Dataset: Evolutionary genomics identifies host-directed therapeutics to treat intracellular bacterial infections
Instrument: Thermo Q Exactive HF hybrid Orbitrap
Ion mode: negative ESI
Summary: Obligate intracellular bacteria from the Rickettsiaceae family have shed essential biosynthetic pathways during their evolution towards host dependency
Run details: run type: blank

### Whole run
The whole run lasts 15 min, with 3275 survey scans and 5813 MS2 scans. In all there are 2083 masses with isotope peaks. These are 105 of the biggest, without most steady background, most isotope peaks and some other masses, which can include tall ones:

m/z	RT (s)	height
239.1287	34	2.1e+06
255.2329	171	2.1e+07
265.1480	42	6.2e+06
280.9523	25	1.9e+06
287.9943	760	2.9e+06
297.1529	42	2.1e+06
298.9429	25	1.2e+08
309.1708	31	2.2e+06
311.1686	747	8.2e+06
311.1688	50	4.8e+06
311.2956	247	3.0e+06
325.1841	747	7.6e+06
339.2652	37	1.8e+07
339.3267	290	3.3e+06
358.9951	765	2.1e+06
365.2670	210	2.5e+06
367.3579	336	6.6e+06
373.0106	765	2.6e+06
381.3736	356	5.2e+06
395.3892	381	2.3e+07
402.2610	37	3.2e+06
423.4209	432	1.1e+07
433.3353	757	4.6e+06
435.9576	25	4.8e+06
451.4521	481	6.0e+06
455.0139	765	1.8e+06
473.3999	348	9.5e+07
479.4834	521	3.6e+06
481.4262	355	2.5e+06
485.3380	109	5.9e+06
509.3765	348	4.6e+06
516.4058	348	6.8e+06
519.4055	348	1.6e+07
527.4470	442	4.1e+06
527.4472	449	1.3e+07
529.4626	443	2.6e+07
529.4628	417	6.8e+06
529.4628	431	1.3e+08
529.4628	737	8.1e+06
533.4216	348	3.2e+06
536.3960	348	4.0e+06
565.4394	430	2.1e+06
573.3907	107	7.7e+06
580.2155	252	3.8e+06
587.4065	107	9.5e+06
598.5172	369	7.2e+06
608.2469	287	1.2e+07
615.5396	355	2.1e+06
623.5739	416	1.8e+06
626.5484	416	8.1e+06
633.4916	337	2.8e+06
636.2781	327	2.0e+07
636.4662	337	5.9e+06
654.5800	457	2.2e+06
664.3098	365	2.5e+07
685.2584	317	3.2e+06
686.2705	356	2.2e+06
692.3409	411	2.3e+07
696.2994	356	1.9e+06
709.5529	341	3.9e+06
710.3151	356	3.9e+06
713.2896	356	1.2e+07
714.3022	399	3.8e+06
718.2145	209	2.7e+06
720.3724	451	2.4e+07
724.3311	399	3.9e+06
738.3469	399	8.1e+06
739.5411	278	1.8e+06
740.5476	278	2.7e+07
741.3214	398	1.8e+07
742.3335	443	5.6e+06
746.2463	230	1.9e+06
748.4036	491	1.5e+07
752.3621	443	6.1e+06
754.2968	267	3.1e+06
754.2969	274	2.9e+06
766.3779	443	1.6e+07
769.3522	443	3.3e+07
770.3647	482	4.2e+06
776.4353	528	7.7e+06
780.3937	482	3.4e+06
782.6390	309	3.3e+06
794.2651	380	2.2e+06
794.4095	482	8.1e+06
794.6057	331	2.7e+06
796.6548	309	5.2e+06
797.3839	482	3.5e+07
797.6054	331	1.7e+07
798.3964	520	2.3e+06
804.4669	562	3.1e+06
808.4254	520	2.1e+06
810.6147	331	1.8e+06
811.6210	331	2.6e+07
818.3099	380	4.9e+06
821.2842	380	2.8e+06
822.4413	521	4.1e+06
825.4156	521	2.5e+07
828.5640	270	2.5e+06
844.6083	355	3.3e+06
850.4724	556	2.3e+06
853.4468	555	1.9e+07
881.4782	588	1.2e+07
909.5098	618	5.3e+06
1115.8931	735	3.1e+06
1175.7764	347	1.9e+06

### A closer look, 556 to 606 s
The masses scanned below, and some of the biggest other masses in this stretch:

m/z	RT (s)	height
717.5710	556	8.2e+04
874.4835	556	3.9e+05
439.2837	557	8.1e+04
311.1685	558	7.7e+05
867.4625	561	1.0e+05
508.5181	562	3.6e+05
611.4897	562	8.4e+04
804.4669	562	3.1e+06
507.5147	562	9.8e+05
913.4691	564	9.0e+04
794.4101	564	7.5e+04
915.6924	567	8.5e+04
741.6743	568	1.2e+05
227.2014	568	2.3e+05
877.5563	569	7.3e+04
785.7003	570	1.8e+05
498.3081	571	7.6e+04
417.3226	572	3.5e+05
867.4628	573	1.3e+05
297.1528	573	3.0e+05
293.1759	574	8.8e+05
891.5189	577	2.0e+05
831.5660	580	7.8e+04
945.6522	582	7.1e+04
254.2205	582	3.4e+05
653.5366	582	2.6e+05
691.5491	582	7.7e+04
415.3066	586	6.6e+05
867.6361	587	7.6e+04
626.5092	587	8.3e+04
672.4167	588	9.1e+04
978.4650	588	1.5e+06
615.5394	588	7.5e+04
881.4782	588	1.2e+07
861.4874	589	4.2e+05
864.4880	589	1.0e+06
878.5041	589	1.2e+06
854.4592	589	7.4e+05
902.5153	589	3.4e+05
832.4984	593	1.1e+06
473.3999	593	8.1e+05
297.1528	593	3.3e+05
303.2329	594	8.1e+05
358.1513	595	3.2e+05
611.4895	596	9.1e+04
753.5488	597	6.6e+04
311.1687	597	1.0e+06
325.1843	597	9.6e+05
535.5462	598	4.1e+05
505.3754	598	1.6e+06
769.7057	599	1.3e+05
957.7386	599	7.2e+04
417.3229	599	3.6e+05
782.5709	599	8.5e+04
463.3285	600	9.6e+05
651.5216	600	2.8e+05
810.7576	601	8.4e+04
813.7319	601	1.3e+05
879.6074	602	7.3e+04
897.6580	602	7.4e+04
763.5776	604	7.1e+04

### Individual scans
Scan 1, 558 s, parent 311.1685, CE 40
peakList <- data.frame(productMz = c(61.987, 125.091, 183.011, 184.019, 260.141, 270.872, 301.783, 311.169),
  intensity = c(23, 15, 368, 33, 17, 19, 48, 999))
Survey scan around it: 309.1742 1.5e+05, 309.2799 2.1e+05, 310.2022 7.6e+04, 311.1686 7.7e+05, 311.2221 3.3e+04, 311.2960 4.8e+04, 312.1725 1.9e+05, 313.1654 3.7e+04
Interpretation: Likely formula C17H28O3S ([M-H]-, ion C17H27O3S-). Likely class: Benzene and substituted derivatives.
Structure candidates for C17H28O3S [M-H]-, most likely first:
  4-undecan-3-ylbenzenesulfonic acid, CCCCCCCCC(CC)c1ccc(S(=O)(=O)O)cc1 (13%)
  4-undecan-6-ylbenzenesulfonic acid, CCCCCC(CCCCC)c1ccc(S(=O)(=O)O)cc1 (11%)
  C11-LAS, CCCCCCC(CCCC)c1ccc(S(=O)(=O)O)cc1 (7%)
  4-undecan-2-ylbenzenesulfonic acid, CCCCCCCCCC(C)c1ccc(S(=O)(=O)O)cc1 (7%)
  none of these (62%)
Peaks:
  183.011 = C8H7O3S- (loss of C9H20)
  311.169 = C17H27O3S- precursor

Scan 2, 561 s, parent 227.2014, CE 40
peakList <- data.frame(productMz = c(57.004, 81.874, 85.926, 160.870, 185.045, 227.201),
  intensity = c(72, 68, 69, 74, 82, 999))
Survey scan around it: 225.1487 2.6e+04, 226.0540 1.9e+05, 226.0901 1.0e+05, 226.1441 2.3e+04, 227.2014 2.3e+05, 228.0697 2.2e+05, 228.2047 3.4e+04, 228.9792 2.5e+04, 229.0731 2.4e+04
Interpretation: Ion formula probably C14H27O2-.

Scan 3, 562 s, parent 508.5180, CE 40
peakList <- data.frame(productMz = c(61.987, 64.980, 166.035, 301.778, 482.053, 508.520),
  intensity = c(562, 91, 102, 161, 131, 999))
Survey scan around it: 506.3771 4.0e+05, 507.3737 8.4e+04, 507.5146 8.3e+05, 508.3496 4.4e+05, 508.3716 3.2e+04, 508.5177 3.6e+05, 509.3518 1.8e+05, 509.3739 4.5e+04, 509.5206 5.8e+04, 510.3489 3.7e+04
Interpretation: Ion formula probably C34H67O2-. What was isolated is the M+1 isotope of that ion. The spectrum may be mixed.

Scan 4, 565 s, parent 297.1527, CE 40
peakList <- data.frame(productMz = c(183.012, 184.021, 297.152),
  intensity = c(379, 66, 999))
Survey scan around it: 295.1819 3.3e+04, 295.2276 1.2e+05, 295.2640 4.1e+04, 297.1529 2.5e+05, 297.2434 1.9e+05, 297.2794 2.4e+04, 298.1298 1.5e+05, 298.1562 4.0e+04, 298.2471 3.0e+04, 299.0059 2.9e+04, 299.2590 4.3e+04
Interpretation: Likely formula C16H26O3S ([M-H]-, ion C16H25O3S-). Likely class: Benzene and substituted derivatives.
Structure candidates for C16H26O3S [M-H]-, most likely first:
  4-decan-3-ylbenzenesulfonic acid, CCCCCCCC(CC)c1ccc(S(=O)(=O)O)cc1 (19%)
  4-decan-2-ylbenzenesulfonic acid, CCCCCCCCC(C)c1ccc(S(=O)(=O)O)cc1 (7%)
  4-decylbenzenesulfonic acid, CCCCCCCCCCc1ccc(S(=O)(=O)O)cc1 (5%)
  4-decan-5-ylbenzenesulfonic acid, CCCCCC(CCCC)c1ccc(S(=O)(=O)O)cc1 (4%)
  C10-LAS, CCCCCCC(CCC)c1ccc(S(=O)(=O)O)cc1 (4%)
  none of these (61%)
Peaks:
  183.012 = C8H7O3S- (loss of C8H18)
  184.021 = C8H8O3S-•
  297.152 = C16H25O3S- precursor

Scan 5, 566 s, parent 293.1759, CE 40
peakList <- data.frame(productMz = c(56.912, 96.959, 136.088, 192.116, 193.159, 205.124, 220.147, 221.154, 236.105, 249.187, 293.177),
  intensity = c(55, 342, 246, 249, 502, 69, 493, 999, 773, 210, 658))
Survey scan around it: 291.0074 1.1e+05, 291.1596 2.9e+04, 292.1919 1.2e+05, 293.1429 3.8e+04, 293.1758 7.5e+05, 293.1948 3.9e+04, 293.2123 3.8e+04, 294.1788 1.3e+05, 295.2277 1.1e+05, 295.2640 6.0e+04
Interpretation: Formula only (level 4): ion C17H25O4-; adduct uncertain.
Peaks:
  192.116 = C12H16O2-•
  193.159 = C13H21O- (loss of C4H4O3)
  205.124 = C13H17O2- (loss of C4H8O2)
  220.147 = C14H20O2-•
  221.154 = C14H21O2- (loss of C3H4O2)
  236.105 = C13H16O4-•
  249.187 = C16H25O2- (loss of CO2)
  293.177 = C17H25O4- precursor

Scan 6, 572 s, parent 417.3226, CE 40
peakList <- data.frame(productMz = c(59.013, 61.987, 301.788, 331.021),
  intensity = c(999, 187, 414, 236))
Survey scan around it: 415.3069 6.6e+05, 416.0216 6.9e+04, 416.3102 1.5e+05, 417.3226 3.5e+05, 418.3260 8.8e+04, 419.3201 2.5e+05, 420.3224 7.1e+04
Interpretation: Ion formula probably C23H45O6-. Another ion of the same compound would help confirm this.

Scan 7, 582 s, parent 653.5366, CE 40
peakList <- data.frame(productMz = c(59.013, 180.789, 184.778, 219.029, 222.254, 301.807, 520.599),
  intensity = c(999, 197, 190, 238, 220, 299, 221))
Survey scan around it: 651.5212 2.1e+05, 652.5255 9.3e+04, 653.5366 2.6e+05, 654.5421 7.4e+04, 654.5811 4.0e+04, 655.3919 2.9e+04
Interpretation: Ion formula probably C39H73O7-.

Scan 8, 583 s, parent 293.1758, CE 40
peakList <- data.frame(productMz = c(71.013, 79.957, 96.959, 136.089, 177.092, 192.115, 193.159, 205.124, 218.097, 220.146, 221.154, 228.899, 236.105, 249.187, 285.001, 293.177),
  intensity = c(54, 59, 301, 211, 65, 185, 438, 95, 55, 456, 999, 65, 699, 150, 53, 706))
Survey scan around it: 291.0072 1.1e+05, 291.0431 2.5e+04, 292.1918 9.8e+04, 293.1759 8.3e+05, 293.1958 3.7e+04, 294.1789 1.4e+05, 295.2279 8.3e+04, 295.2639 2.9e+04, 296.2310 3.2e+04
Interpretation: The ion is best explained as C17H25O4-.
Peaks:
  136.089 = C9H12O-•
  177.092 = C11H13O2- (loss of C6H12O2)
  192.115 = C12H16O2-•
  205.124 = C13H17O2- (loss of C4H8O2)
  220.146 = C14H20O2-•
  221.154 = C14H21O2- (loss of C3H4O2)
  236.105 = C13H16O4-•
  249.187 = C16H25O2- (loss of CO2)
  293.177 = C17H25O4- precursor

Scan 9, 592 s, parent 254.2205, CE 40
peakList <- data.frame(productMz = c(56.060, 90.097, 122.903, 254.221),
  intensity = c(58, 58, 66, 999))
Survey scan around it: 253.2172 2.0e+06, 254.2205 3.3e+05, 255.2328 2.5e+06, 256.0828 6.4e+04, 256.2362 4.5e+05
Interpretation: Ion formula probably C16H29O2-. What was isolated is the M+1 isotope of that ion.

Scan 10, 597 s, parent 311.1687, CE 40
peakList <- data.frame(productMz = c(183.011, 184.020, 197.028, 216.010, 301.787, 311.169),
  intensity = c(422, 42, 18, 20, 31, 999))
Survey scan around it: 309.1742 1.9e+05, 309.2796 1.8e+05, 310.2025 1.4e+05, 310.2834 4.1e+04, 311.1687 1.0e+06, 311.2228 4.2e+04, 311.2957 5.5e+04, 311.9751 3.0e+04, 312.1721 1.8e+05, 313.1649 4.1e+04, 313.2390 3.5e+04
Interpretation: Likely formula C17H28O3S ([M-H]-, ion C17H27O3S-). Likely class: Benzene and substituted derivatives.
Structure candidates for C17H28O3S [M-H]-, most likely first:
  4-undecan-3-ylbenzenesulfonic acid, CCCCCCCCC(CC)c1ccc(S(=O)(=O)O)cc1 (13%)
  4-undecan-6-ylbenzenesulfonic acid, CCCCCC(CCCCC)c1ccc(S(=O)(=O)O)cc1 (11%)
  C11-LAS, CCCCCCC(CCCC)c1ccc(S(=O)(=O)O)cc1 (7%)
  4-undecan-2-ylbenzenesulfonic acid, CCCCCCCCCC(C)c1ccc(S(=O)(=O)O)cc1 (7%)
  none of these (62%)
Peaks:
  183.011 = C8H7O3S- (loss of C9H20)
  184.020 = C8H8O3S-•
  197.028 = C9H9O3S- (loss of C8H18)
  311.169 = C17H27O3S- precursor

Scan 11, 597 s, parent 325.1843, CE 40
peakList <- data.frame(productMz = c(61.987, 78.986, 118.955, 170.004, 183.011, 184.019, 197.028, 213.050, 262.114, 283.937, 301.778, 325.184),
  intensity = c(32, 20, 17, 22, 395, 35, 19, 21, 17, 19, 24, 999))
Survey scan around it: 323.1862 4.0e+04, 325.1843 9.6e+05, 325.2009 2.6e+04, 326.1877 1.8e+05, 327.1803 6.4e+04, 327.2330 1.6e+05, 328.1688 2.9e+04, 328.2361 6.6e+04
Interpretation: Tentatively Dodecylbenzenesulfonic acid, CCCCCCCCCCCCc1ccc(S(=O)(=O)O)cc1 or a related isomer (C18H30O3S, [M-H]-). Likely class: Benzene and substituted derivatives. A better scan would help confirm this.
Structure candidates for C18H30O3S [M-H]-, most likely first:
  Dodecylbenzenesulfonic acid, CCCCCCCCCCCCc1ccc(S(=O)(=O)O)cc1 (29%)
  4-dodecan-3-ylbenzenesulfonic acid, CCCCCCCCCC(CC)c1ccc(S(=O)(=O)O)cc1 (5%)
  none of these (66%)
Peaks:
  78.986 = CH3O2S-
  183.011 = C8H7O3S- (loss of C10H22)
  197.028 = C9H9O3S- (loss of C9H20)
  325.184 = C18H29O3S- precursor

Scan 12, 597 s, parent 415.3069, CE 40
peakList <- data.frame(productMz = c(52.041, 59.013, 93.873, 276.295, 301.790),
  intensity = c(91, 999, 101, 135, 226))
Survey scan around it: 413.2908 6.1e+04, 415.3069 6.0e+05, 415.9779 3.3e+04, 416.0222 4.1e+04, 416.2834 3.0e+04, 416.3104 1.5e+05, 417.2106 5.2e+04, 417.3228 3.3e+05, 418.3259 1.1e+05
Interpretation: Ion formula probably C23H43O6-.

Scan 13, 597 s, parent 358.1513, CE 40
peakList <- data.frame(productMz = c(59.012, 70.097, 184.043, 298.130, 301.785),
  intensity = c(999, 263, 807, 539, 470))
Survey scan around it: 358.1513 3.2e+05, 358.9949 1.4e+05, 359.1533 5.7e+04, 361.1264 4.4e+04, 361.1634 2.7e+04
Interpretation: Ion formula probably C16H24NO8-. Some main peaks are unassigned, so the spectrum may be mixed.

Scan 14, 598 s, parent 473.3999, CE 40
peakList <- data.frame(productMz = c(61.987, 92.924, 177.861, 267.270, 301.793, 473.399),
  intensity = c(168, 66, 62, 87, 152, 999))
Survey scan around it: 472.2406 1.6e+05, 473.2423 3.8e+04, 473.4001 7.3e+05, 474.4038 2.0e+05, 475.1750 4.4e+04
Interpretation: Ion formula probably C31H53O3-.

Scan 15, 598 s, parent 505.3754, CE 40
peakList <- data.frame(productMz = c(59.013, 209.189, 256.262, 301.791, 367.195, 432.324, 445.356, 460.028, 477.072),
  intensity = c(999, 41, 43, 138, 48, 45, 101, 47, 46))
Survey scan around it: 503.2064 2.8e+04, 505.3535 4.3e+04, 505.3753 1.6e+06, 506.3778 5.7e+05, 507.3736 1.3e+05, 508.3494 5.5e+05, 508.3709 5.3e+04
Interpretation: Ranked ion formulas (unconfirmed): C28H49N4O4- 0.27.

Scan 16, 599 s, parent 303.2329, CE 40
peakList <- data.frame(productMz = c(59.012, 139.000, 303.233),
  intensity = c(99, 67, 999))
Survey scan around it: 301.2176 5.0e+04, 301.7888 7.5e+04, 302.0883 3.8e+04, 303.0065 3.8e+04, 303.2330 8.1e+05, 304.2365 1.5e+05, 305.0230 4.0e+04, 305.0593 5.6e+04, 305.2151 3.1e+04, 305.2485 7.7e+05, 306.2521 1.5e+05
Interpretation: Ion formula probably C20H31O2-. A better scan would help confirm this.

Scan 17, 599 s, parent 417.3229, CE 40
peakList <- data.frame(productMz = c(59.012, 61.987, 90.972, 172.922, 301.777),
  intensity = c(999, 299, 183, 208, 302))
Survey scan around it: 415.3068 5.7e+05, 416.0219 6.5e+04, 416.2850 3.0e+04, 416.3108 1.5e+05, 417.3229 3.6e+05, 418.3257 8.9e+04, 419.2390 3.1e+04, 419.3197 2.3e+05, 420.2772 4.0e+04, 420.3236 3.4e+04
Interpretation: Ion formula probably C23H45O6-. Another ion of the same compound would help confirm this.

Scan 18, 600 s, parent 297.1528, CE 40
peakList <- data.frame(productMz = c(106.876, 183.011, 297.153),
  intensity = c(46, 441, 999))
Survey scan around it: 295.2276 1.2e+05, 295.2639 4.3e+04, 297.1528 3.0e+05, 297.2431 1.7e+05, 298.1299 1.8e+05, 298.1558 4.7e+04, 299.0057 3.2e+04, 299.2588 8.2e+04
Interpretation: Likely formula C16H26O3S ([M-H]-, ion C16H25O3S-). Likely class: Benzene and substituted derivatives. A better scan would help confirm this.
Structure candidates for C16H26O3S [M-H]-, most likely first:
  4-decan-3-ylbenzenesulfonic acid, CCCCCCCC(CC)c1ccc(S(=O)(=O)O)cc1 (17%)
  4-decan-2-ylbenzenesulfonic acid, CCCCCCCCC(C)c1ccc(S(=O)(=O)O)cc1 (6%)
  4-decylbenzenesulfonic acid, CCCCCCCCCCc1ccc(S(=O)(=O)O)cc1 (4%)
  4-decan-5-ylbenzenesulfonic acid, CCCCCC(CCCC)c1ccc(S(=O)(=O)O)cc1 (4%)
  C10-LAS, CCCCCCC(CCC)c1ccc(S(=O)(=O)O)cc1 (3%)
  none of these (66%)
Peaks:
  183.011 = C8H7O3S- (loss of C8H18)
  297.153 = C16H25O3S- precursor

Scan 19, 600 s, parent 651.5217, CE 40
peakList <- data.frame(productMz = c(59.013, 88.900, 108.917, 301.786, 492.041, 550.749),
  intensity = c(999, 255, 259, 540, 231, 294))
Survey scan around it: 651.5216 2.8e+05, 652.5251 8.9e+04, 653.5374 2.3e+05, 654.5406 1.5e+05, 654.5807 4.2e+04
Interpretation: Reads as inorganic or metal-containing ion.

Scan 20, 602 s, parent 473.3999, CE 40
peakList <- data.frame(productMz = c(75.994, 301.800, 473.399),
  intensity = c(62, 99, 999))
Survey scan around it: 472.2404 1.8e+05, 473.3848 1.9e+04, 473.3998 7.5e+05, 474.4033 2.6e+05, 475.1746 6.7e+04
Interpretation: Ion formula probably C31H53O3-. A better scan would help confirm this.

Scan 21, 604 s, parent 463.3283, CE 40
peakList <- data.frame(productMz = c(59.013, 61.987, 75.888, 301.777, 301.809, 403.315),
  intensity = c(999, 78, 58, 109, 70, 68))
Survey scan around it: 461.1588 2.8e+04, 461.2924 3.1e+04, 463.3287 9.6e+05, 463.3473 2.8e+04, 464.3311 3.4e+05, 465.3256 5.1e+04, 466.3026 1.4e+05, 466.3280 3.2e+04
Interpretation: Ion formula probably C24H47O8-. A better scan would help confirm this.

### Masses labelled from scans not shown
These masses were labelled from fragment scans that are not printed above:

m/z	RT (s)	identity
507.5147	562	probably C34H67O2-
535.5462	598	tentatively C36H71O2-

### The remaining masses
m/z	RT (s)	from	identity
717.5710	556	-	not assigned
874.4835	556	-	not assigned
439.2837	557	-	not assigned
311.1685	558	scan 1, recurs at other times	probably C17H28O3S [M-H]- (perhaps background, or a peak's tail)
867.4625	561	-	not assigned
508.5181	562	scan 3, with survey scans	probably an isotope peak of 507.5147
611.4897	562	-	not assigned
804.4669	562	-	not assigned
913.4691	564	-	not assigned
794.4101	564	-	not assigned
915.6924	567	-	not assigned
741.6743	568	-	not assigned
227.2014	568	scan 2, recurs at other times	tentatively C14H27O2- (perhaps background, or a peak's tail)
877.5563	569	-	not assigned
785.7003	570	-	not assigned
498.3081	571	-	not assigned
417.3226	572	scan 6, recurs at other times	tentatively C23H45O6- (perhaps background, or a peak's tail)
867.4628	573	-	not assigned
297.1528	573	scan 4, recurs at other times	probably C16H26O3S [M-H]- (perhaps background, or a peak's tail)
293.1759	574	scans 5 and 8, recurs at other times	C17H25O4- (perhaps background, or a peak's tail)
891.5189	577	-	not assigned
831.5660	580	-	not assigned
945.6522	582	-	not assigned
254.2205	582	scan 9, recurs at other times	perhaps an isotope peak of C16H29O2- (perhaps background, or a peak's tail)
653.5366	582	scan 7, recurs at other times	tentatively C39H73O7- (perhaps background, or a peak's tail)
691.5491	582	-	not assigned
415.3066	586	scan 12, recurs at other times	tentatively C23H43O6- (perhaps background, or a peak's tail)
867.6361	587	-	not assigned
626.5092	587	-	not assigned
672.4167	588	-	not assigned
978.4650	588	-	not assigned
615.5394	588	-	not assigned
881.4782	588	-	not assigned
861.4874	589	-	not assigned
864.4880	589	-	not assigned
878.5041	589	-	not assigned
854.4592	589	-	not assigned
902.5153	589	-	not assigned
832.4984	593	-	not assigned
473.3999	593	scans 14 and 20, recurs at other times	tentatively C31H53O3- (perhaps background, or a peak's tail)
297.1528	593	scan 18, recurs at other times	probably C16H26O3S [M-H]- (perhaps background, or a peak's tail)
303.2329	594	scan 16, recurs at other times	tentatively C20H31O2- (perhaps background, or a peak's tail)
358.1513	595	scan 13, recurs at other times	tentatively C16H24NO8- (the spectrum may be mixed) (perhaps background, or a peak's tail)
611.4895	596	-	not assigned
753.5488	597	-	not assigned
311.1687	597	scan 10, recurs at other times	probably C17H28O3S [M-H]- (perhaps background, or a peak's tail)
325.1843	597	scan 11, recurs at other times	tentatively Dodecylbenzenesulfonic acid or an isomer, C18H30O3S [M-H]-, usually a lab contaminant (perhaps background, or a peak's tail)
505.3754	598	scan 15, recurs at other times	not assigned (perhaps background, or a peak's tail)
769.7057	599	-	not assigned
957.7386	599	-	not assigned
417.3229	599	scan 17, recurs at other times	tentatively C23H45O6- (perhaps background, or a peak's tail)
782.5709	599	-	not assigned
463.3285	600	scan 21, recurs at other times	tentatively C24H47O8- (perhaps background, or a peak's tail)
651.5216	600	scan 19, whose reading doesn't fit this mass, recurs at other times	not assigned (perhaps background, or a peak's tail)
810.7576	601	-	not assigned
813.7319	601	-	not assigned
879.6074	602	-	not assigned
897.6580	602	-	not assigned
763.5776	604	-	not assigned